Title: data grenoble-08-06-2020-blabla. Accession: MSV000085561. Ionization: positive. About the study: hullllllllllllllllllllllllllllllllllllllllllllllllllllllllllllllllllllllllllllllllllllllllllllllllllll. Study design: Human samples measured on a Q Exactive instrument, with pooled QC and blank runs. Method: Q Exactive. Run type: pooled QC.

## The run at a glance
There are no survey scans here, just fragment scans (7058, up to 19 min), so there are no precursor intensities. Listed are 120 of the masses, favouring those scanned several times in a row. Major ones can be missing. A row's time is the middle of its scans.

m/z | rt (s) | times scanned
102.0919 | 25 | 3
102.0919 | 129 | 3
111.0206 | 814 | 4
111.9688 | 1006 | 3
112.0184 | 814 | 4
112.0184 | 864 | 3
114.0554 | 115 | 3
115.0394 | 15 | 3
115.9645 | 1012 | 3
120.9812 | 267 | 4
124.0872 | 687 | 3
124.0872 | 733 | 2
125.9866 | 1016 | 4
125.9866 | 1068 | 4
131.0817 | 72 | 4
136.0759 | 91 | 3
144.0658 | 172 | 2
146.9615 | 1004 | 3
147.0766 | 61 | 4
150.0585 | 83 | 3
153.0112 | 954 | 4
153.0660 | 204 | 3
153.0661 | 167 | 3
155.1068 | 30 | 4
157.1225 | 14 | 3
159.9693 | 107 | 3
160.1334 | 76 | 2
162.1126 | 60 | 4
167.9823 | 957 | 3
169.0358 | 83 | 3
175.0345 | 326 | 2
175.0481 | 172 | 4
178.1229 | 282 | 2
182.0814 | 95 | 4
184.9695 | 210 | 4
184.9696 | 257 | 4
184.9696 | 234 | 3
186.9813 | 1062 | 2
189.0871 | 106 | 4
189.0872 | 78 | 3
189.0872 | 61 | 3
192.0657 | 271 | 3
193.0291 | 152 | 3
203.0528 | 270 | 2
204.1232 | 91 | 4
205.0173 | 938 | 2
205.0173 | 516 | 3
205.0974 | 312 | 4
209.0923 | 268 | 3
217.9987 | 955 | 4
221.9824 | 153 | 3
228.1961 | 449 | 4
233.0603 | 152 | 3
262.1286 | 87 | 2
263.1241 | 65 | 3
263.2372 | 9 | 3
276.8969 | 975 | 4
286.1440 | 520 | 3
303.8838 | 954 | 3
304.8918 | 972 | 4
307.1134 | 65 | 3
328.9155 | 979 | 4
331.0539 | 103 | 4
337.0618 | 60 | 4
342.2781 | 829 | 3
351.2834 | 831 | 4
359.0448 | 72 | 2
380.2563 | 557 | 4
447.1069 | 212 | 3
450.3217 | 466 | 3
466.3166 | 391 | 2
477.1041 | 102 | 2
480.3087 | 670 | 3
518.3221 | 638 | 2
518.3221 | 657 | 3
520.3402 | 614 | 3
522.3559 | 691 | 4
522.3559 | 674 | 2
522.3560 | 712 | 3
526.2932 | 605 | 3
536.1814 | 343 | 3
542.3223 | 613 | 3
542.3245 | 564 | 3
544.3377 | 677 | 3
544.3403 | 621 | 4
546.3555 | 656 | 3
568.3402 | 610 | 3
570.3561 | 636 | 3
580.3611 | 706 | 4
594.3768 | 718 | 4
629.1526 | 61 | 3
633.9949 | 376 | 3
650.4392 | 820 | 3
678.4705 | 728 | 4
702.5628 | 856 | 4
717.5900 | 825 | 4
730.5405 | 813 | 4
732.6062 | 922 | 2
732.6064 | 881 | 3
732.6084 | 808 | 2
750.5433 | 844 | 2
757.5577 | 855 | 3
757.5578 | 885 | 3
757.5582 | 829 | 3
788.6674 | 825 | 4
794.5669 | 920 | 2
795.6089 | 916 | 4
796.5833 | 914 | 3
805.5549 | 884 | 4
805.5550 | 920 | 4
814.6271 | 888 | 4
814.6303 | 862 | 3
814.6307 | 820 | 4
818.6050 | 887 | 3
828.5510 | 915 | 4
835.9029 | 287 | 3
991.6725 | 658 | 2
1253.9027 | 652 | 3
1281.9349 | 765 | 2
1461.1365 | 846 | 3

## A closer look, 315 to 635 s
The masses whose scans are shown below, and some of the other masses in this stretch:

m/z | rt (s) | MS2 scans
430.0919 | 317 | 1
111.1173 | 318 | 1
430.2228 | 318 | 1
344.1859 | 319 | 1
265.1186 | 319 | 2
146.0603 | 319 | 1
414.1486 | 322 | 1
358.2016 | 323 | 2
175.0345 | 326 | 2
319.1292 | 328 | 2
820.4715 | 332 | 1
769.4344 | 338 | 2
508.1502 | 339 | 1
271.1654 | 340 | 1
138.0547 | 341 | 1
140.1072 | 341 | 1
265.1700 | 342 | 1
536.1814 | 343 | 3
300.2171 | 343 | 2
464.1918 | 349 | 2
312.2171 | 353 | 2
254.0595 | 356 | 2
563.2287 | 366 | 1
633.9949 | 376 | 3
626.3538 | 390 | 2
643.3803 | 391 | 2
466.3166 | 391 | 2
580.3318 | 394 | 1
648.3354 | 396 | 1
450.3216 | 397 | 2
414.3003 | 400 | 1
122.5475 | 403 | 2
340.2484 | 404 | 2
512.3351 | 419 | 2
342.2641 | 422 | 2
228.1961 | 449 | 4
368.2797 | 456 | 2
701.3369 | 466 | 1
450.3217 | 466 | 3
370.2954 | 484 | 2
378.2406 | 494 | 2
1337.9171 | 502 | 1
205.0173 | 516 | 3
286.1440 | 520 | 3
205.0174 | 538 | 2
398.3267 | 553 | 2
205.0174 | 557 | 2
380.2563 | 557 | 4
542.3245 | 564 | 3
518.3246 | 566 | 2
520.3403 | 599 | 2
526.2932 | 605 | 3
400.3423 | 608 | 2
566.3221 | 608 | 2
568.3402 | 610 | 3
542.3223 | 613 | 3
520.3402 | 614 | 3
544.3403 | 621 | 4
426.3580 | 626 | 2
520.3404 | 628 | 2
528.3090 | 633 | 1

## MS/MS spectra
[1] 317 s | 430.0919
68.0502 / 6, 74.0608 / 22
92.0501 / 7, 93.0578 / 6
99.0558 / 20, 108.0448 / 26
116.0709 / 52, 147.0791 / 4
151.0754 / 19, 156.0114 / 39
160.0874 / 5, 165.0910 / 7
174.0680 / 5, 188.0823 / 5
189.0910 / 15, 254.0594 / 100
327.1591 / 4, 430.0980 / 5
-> C16H20N3O9S+; most likely C16H19N3O9S as [M+H]+. No structure assigned.
Possible structures for C16H19N3O9S [M+H]+ (probability): Cc1cc(N(C2OC(C(=O)O)C(O)C(O)C2O)S(=O)(=O)c2ccc(N)cc2)no1, p=0.43 | Cc1cc(NS(=O)(=O)c2ccc(NC3OC(C(=O)O)C(O)C(O)C3O)cc2)no1 (in silico), p=0.07 | Cc1cc(N(C(=O)C2OC(O)C(O)C(O)C2O)S(=O)(=O)c2ccc(N)cc2)no1, p=0.04 | none of these, p=0.46
Assigned peaks: 430.0980 precursor | 254.0594 C15H10O4+• | 189.0910 C12H13O2+ | 188.0823 C10H10N3O+ | 165.0910 C10H13O2+ | 160.0874 C9H10N3+ | 156.0114 C6H6NO2S+ | 151.0754 C9H11O2+ | 116.0709 C5H10NO2+ | 108.0448 C6H6NO+ | 99.0558 C4H7N2O+ | 92.0501 C6H6N+ | 74.0608 C3H8NO+ | 68.0502 C4H6N+

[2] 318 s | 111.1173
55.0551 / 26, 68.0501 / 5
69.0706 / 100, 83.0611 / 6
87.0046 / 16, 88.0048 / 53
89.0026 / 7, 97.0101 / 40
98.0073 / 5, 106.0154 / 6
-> Composition C8H15+; not identified further.
Assigned peaks: 69.0706 C5H9+ (loss of C3H6) | 55.0551 C4H7+ (loss of C4H8)

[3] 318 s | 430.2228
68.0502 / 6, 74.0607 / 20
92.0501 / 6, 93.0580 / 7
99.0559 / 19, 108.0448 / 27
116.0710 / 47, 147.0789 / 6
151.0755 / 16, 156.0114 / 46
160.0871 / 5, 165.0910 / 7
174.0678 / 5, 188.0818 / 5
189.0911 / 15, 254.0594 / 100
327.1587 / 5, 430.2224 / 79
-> Composition C24H32NO6+; not identified further. Class: Isoquinolines and derivatives.
Possible structures (probability): COc1ccc(CC2c3cc(OC)c(OC)cc3CC[N+]2(C)CCC(=O)[O-])cc1OC as [M]+, p=0.24 | COC(=O)CCN1CCc2cc(OC)c(OC)cc2C1Cc1ccc(OC)c(OC)c1 as [M+H]+, p=0.05 | COC(=O)C[N+]1(C)CCc2cc(OC)c(OC)cc2C1Cc1ccc(OC)c(OC)c1 as [M]+ (in silico), p=0.04 | none of these, p=0.67
Assigned peaks: 430.2224 precursor | 254.0594 C15H10O4+• | 189.0911 C12H13O2+ | 165.0910 C10H13O2+ | 151.0755 C9H11O2+ | 116.0710 C5H10NO2+ | 108.0448 C6H6NO+ | 92.0501 C6H6N+ | 74.0607 C3H8NO+ | 68.0502 C4H6N+

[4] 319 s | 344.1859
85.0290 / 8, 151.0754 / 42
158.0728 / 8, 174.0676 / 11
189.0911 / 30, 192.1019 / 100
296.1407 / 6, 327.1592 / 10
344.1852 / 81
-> Composition C20H26NO4+; not identified further. Class: Isoquinolines and derivatives.
Assigned peaks: 344.1852 precursor | 192.1019 C11H14NO2+ | 189.0911 C12H13O2+ | 174.0676 C11H10O2+• | 151.0754 C9H11O2+ | 85.0290 C4H5O2+

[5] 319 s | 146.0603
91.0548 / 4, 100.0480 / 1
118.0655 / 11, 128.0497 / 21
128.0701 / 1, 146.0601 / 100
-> Composition C9H8NO+; not identified further. Possibly formed in the source.
Assigned peaks: 146.0601 precursor | 128.0497 C9H6N+ (loss of H2O) | 118.0655 C8H8N+ (loss of CO) | 91.0548 C7H7+ (loss of C2HNO)

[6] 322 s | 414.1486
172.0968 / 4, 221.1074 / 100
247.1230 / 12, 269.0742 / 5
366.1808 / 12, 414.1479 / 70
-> C21H24N3O4S+; most likely C21H23N3O4S as [M+H]+. No structure assigned. Class: Benzothiazepines.
Possible structures for C21H23N3O4S [M+H]+ (probability): O=C(O)COCCN1CCN(C2=Nc3ccccc3S(=O)c3ccccc32)CC1 (in silico), p=0.20 | none of these, p=0.80
Assigned peaks: 414.1479 precursor | 221.1074 C15H13N2+ | 172.0968 C8H14NO3+

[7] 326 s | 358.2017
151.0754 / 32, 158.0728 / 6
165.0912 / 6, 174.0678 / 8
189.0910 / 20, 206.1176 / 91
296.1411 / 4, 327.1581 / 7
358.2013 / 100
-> Composition C21H28NO4+; not identified further. Class: Isoquinolines and derivatives.
Assigned peaks: 358.2013 precursor | 206.1176 C12H16NO2+ | 189.0910 C12H13O2+ | 165.0912 C10H13O2+ | 151.0754 C9H11O2+

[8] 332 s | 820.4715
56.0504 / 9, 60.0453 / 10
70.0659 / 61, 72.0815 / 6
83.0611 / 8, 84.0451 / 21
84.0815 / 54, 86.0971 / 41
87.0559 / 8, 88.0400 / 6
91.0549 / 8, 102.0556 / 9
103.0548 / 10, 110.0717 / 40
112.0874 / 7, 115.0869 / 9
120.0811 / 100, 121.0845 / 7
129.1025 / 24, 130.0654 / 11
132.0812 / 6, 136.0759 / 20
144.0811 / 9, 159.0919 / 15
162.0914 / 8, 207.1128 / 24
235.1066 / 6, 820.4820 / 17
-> Small ions: 159.0919 C10H11N2+, 144.0811 C10H10N+, 136.0759 C8H10NO+, 132.0812 C9H10N+, 130.0654 C9H8N+, 129.1025 C6H13N2O+, 120.0811 C8H10N+, 115.0869 C5H11N2O+, 112.0874 C5H10N3+, 110.0717 C5H8N3+, 103.0548 C8H7+, 102.0556 C4H8NO2+, 91.0549 C7H7+, 88.0400 C3H6NO2+, 87.0559 C3H7N2O+, 86.0971 C5H12N+, 84.0815 C5H10N+, 84.0451 C4H6NO+, 83.0611 C4H7N2+, 72.0815 C4H10N+, 70.0659 C4H8N+. Commonly read as 136.0759 (tyrosine immonium), 120.0811 (phenylalanine immonium), 110.0717 (histidine immonium), though other structures fit.

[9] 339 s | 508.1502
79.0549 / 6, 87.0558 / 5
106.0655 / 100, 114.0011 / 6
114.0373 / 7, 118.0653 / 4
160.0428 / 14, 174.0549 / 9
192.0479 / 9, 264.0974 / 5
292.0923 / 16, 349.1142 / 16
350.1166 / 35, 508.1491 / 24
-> C21H26N5O8S+; most likely C21H25N5O8S as [M+H]+. No structure assigned. Class: Peptidomimetics.
Assigned peaks: 508.1491 precursor | 350.1166 C13H22N2O7S+• | 349.1142 C19H17N4OS+ | 292.0923 C17H14N3S+ | 192.0479 C10H10NOS+ | 174.0549 C10H8NO2+ | 160.0428 C6H10NO2S+ | 118.0653 C8H8N+ | 114.0373 C5H8NS+ | 114.0011 C4H4NOS+ | 106.0655 C7H8N+ | 87.0558 C3H7N2O+ | 79.0549 C6H7+

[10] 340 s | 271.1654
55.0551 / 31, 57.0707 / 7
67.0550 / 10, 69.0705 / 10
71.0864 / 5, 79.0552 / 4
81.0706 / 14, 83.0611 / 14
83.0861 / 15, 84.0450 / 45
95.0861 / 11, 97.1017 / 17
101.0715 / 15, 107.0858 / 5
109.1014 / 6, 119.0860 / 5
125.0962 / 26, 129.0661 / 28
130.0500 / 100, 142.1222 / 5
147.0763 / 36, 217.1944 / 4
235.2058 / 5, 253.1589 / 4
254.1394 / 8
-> FA 8:1 amide of glutamine, C13H22N2O4, [M+H]+ (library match). (N-acyl amide).
Assigned peaks: 254.1394 C13H20NO4+ (loss of NH3) | 147.0763 C5H11N2O3+ | 130.0500 C5H8NO3+ | 129.0661 C5H9N2O2+ | 125.0962 C8H13O+ | 107.0858 C8H11+ | 101.0715 C4H9N2O+ | 97.1017 C7H13+ | 84.0450 C4H6NO+ | 83.0861 C6H11+ | 83.0611 C4H7N2+ | 81.0706 C6H9+ | 79.0552 C6H7+ | 69.0705 C5H9+ | 67.0550 C5H7+ | 55.0551 C4H7+

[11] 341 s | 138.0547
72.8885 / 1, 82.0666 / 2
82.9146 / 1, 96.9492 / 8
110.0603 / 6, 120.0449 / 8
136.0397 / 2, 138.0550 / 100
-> Ion formula probably C7H8NO2+.

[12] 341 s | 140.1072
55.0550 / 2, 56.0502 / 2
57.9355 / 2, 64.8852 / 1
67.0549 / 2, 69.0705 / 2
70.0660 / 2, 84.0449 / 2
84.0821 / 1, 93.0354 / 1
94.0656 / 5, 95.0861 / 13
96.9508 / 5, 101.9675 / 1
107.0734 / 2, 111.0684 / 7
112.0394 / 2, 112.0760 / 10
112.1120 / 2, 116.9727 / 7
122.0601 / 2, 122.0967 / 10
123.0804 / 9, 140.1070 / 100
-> Composition C8H14NO+; not identified further.
Assigned peaks: 140.1070 precursor | 123.0804 C8H11O+ (loss of NH3) | 122.0967 C8H12N+ (loss of H2O) | 112.1120 C7H14N+ (loss of CO) | 112.0760 C6H10NO+ (loss of C2H4) | 107.0734 C7H9N+• | 95.0861 C7H11+ (loss of CH3NO) | 94.0656 C6H8N+ (loss of C2H6O) | 84.0821 C5H10N+ (loss of C3H4O) | 84.0449 C4H6NO+ (loss of C4H8) | 70.0660 C4H8N+ (loss of C4H6O) | 69.0705 C5H9+ (loss of C3H5NO) | 67.0549 C5H7+ (loss of C3H7NO) | 56.0502 C3H6N+ (loss of C5H8O) | 55.0550 C4H7+ (loss of C4H7NO)

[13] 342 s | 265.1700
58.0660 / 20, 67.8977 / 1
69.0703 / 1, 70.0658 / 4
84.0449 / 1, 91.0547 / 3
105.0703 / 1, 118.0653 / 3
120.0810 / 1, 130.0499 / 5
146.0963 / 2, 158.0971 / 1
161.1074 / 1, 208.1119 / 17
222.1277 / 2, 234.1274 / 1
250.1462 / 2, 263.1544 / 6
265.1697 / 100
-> C18H21N2+; most likely C18H20N2 as [M+H]+. No structure assigned.

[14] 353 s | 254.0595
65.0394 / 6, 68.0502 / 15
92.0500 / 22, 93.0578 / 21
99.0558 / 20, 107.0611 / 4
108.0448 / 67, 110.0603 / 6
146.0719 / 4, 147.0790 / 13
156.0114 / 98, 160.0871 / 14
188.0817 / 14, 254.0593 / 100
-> Composition C10H12N3O3S+; not identified further. Class: Benzene and substituted derivatives.
Assigned peaks: 254.0593 precursor | 188.0817 C10H10N3O+ (loss of H2O2S) | 160.0871 C9H10N3+ (loss of CH2O3S) | 156.0114 C6H6NO2S+ (loss of C4H6N2O) | 147.0790 C8H9N3+• | 146.0719 C8H8N3+ | 110.0603 C6H8NO+ | 108.0448 C6H6NO+ | 107.0611 C6H7N2+ | 99.0558 C4H7N2O+ | 93.0578 C6H7N+• | 92.0500 C6H6N+ | 68.0502 C4H6N+ | 65.0394 C5H5+

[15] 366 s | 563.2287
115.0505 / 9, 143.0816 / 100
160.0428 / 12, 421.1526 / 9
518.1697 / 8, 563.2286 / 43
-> C25H35N6O7S+; most likely C25H34N6O7S as [M+H]+. No structure assigned. Class: Carboxylic acids and derivatives.
Possible structures for C25H34N6O7S [M+H]+ (probability): CCNC(=O)C(NC(=O)C(NC(=O)N1CCN(CC)C(=O)C1=O)c1ccccc1)C1NC(C(=O)O)C(C)(C)S1 (in silico), p=0.17 | none of these, p=0.83
Assigned peaks: 563.2286 precursor | 160.0428 C6H10NO2S+ | 143.0816 C6H11N2O2+ | 115.0505 C4H7N2O2+

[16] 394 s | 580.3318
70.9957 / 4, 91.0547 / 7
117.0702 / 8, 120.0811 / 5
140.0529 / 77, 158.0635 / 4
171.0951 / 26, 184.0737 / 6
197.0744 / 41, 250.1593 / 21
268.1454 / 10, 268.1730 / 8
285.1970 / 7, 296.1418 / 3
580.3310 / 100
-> Composition C32H46N5O3S+; not identified further. Class: Carboxylic acids and derivatives.
Assigned peaks: 580.3310 precursor | 285.1970 C18H25N2O+ | 268.1730 C13H24N4S+• | 197.0744 C9H13N2OS+ | 171.0951 C8H15N2S+ | 158.0635 C7H12NOS+ | 140.0529 C7H10NS+ | 120.0811 C8H10N+ | 117.0702 C9H9+ | 91.0547 C7H7+ | 70.9957 C3H3S+

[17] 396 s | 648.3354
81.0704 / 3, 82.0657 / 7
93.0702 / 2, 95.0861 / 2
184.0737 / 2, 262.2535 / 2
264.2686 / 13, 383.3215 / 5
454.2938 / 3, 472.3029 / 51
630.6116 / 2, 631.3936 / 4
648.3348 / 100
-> C32H51NNaO11+; most likely C32H51NO11 as [M+Na]+. No structure assigned. Class: Steroids and steroid derivatives.
Possible structures for C32H51NO11 [M+Na]+ (probability): Glycochenodeoxycholic acid 3-glucuronide, CC(CCC(=O)NCC(=O)O)C1CCC2C3C(O)CC4CC(OC5OC(C(=O)O)C(O)C(O)C5O)CCC4(C)C3CCC12C, p=0.09 | CC(CCC(=O)NCC(=O)O)C1CCC2C3CCC4CC(OC5OC(C(=O)O)C(O)C(O)C5O)CCC4(C)C3CC(O)C12C (in silico), p=0.08 | none of these, p=0.83
Assigned peaks: 648.3348 precursor | 454.2938 C26H41NNaO4+ | 262.2535 C18H32N+ | 95.0861 C7H11+ | 93.0702 C7H9+ | 82.0657 C5H8N+ | 81.0704 C6H9+

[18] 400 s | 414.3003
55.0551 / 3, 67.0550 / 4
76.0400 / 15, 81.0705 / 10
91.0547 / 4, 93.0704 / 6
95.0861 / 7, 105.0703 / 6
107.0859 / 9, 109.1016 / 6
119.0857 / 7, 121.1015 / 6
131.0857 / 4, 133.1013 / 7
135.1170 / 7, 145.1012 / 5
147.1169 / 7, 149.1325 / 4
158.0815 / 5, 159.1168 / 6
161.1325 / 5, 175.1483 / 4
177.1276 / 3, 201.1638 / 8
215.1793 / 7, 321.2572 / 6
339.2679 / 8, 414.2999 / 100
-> Composition C26H40NO3+; not identified further. Class: Steroids and steroid derivatives.
Assigned peaks: 414.2999 precursor | 201.1638 C15H21+ | 177.1276 C12H17O+ | 175.1483 C13H19+ | 161.1325 C12H17+ | 159.1168 C12H15+ | 158.0815 C7H12NO3+ | 149.1325 C11H17+ | 147.1169 C11H15+ | 145.1012 C11H13+ | 135.1170 C10H15+ | 133.1013 C10H13+ | 131.0857 C10H11+ | 121.1015 C9H13+ | 119.0857 C9H11+ | 109.1016 C8H13+ | 107.0859 C8H11+ | 105.0703 C8H9+ | 95.0861 C7H11+ | 93.0704 C7H9+ | 91.0547 C7H7+ | 81.0705 C6H9+ | 76.0400 C2H6NO2+ | 67.0550 C5H7+ | 55.0551 C4H7+

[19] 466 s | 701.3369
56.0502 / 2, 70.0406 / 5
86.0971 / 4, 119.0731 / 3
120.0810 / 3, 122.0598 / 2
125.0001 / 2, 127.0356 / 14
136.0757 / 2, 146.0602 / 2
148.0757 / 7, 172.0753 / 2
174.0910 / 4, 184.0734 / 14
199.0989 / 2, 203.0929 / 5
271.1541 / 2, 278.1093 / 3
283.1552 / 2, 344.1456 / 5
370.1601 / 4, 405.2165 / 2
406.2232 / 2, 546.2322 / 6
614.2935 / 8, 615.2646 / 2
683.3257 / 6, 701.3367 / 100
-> Formula only (level 4): C39H45FN4O7, [M+H]+.
Assigned peaks: 701.3367 precursor | 683.3257 C39H44FN4O6+ (loss of H2O) | 615.2646 C34H36FN4O6+ (loss of C5H10O) | 614.2935 C37H41FNO6+ (loss of C2H5N3O) | 546.2322 C32H33FNO6+ | 405.2165 C17H30FN4O6+ | 370.1601 C28H20N+ | 283.1552 C15H23O5+ | 278.1093 C17H13FN3+ | 148.0757 C9H10NO+ | 146.0602 C9H8NO+ | 136.0757 C8H10NO+ | 122.0598 C7H8NO+ | 120.0810 C8H10N+ | 86.0971 C5H12N+ | 56.0502 C3H6N+

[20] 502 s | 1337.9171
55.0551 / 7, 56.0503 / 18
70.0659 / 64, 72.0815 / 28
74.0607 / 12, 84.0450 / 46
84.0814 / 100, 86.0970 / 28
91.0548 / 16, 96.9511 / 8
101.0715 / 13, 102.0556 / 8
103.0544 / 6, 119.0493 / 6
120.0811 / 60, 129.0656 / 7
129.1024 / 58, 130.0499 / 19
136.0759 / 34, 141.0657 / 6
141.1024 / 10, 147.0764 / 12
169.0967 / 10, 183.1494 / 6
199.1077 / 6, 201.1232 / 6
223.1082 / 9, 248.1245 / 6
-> Small ions: 141.1024 C7H13N2O+, 136.0759 C8H10NO+, 129.1024 C6H13N2O+, 120.0811 C8H10N+, 119.0493 C8H7O+, 103.0544 C8H7+, 102.0556 C4H8NO2+, 101.0715 C4H9N2O+, 91.0548 C7H7+, 86.0970 C5H12N+, 84.0814 C5H10N+, 84.0450 C4H6NO+, 74.0607 C3H8NO+, 72.0815 C4H10N+, 70.0659 C4H8N+. Commonly read as 136.0759 (tyrosine immonium), 120.0811 (phenylalanine immonium), 91.0548 (benzyl or tropylium), though other structures fit.

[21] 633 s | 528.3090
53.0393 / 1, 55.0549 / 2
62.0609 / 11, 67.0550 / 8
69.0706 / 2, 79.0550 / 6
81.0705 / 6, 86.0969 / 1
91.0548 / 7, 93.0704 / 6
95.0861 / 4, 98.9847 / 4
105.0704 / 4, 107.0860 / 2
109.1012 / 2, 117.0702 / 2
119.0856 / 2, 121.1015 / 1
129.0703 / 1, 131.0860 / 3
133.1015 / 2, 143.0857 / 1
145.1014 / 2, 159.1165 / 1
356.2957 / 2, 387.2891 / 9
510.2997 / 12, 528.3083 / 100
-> Composition C27H47NO7P+; not identified further. Class: Glycerophospholipids.
Assigned peaks: 528.3083 precursor | 510.2997 C27H45NO6P+ (loss of H2O) | 356.2957 C24H38NO+ | 145.1014 C11H13+ | 143.0857 C11H11+ | 133.1015 C10H13+ | 131.0860 C10H11+ | 129.0703 C10H9+ | 121.1015 C9H13+ | 119.0856 C9H11+ | 117.0702 C9H9+ | 109.1012 C8H13+ | 107.0860 C8H11+ | 105.0704 C8H9+ | 98.9847 H4O4P+ | 95.0861 C7H11+ | 93.0704 C7H9+ | 91.0548 C7H7+ | 86.0969 C5H12N+ | 81.0705 C6H9+ | 79.0550 C6H7+ | 69.0706 C5H9+ | 67.0550 C5H7+ | 62.0609 C2H8NO+ | 55.0549 C4H7+ | 53.0393 C4H5+

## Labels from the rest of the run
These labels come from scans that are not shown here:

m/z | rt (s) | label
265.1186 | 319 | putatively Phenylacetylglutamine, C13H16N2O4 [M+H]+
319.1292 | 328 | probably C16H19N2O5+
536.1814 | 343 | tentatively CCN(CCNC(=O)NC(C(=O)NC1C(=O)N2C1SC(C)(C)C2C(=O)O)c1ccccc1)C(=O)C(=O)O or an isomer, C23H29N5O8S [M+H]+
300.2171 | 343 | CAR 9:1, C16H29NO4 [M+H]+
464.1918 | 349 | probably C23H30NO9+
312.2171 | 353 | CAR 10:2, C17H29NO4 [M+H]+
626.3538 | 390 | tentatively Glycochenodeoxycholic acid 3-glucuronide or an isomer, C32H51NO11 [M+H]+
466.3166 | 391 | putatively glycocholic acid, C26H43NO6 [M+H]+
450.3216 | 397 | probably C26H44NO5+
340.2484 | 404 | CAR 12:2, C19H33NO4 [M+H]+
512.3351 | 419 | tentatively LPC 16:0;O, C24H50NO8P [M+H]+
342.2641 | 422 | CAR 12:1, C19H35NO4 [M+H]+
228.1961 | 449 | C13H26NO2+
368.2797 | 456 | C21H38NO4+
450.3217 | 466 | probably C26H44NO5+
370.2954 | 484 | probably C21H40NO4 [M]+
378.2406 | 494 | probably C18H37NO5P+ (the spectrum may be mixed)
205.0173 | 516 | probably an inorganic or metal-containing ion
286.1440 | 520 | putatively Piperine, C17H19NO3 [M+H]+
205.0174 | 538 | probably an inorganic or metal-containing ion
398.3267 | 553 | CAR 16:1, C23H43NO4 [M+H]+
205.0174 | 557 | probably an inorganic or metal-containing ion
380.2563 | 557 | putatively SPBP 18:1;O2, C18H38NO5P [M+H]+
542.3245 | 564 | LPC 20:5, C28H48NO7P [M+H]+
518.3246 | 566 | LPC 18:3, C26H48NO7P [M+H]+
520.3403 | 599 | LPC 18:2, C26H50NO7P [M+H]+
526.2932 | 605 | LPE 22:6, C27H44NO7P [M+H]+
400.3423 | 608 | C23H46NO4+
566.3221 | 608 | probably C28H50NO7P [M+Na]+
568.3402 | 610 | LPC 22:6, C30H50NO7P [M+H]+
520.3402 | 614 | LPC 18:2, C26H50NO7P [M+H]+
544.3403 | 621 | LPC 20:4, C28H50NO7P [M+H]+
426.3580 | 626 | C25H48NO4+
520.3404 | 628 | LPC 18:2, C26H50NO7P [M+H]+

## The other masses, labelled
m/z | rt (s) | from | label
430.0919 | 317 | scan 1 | probably C16H19N3O9S [M+H]+
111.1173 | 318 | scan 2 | C8H15+
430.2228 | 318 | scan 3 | C24H32NO6+
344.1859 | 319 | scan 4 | C20H26NO4+
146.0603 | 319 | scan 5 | C9H8NO+
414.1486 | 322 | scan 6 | probably C21H23N3O4S [M+H]+
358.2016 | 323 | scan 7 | C21H28NO4+
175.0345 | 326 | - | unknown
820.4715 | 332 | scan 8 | unknown
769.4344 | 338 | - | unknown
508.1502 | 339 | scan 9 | probably C21H25N5O8S [M+H]+
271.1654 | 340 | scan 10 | putatively FA 8:1 amide of glutamine, C13H22N2O4 [M+H]+
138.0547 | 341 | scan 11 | tentatively C7H8NO2+
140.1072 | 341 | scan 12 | C8H14NO+
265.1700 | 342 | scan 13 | probably C18H20N2 [M+H]+
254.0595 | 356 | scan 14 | C10H12N3O3S+
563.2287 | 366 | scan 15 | probably C25H34N6O7S [M+H]+
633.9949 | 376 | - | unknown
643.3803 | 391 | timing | probably [M+NH4]+ of the molecule that gives 626.3538 (tentatively Glycochenodeoxycholic acid 3-glucuronide or an isomer)
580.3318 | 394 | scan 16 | C32H46N5O3S+
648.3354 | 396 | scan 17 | probably C32H51NO11 [M+Na]+
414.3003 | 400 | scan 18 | C26H40NO3+
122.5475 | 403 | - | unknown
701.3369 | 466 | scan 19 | probably C39H45FN4O7 [M+H]+
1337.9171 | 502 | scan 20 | unknown
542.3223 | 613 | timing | probably [M+Na]+ of the molecule that gives 520.3402 (LPC 18:2)
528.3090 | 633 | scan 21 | C27H47NO7P+

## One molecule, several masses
- At 390 s, 2 masses probably come from one molecule, tentatively Glycochenodeoxycholic acid 3-glucuronide or an isomer (C32H51NO11): 626.3538 [M+H]+ and 643.3803 [M+NH4]+.
- At 614 s, 2 masses probably come from one molecule, LPC 18:2 (C26H50NO7P): 520.3402 [M+H]+ and 542.3223 [M+Na]+.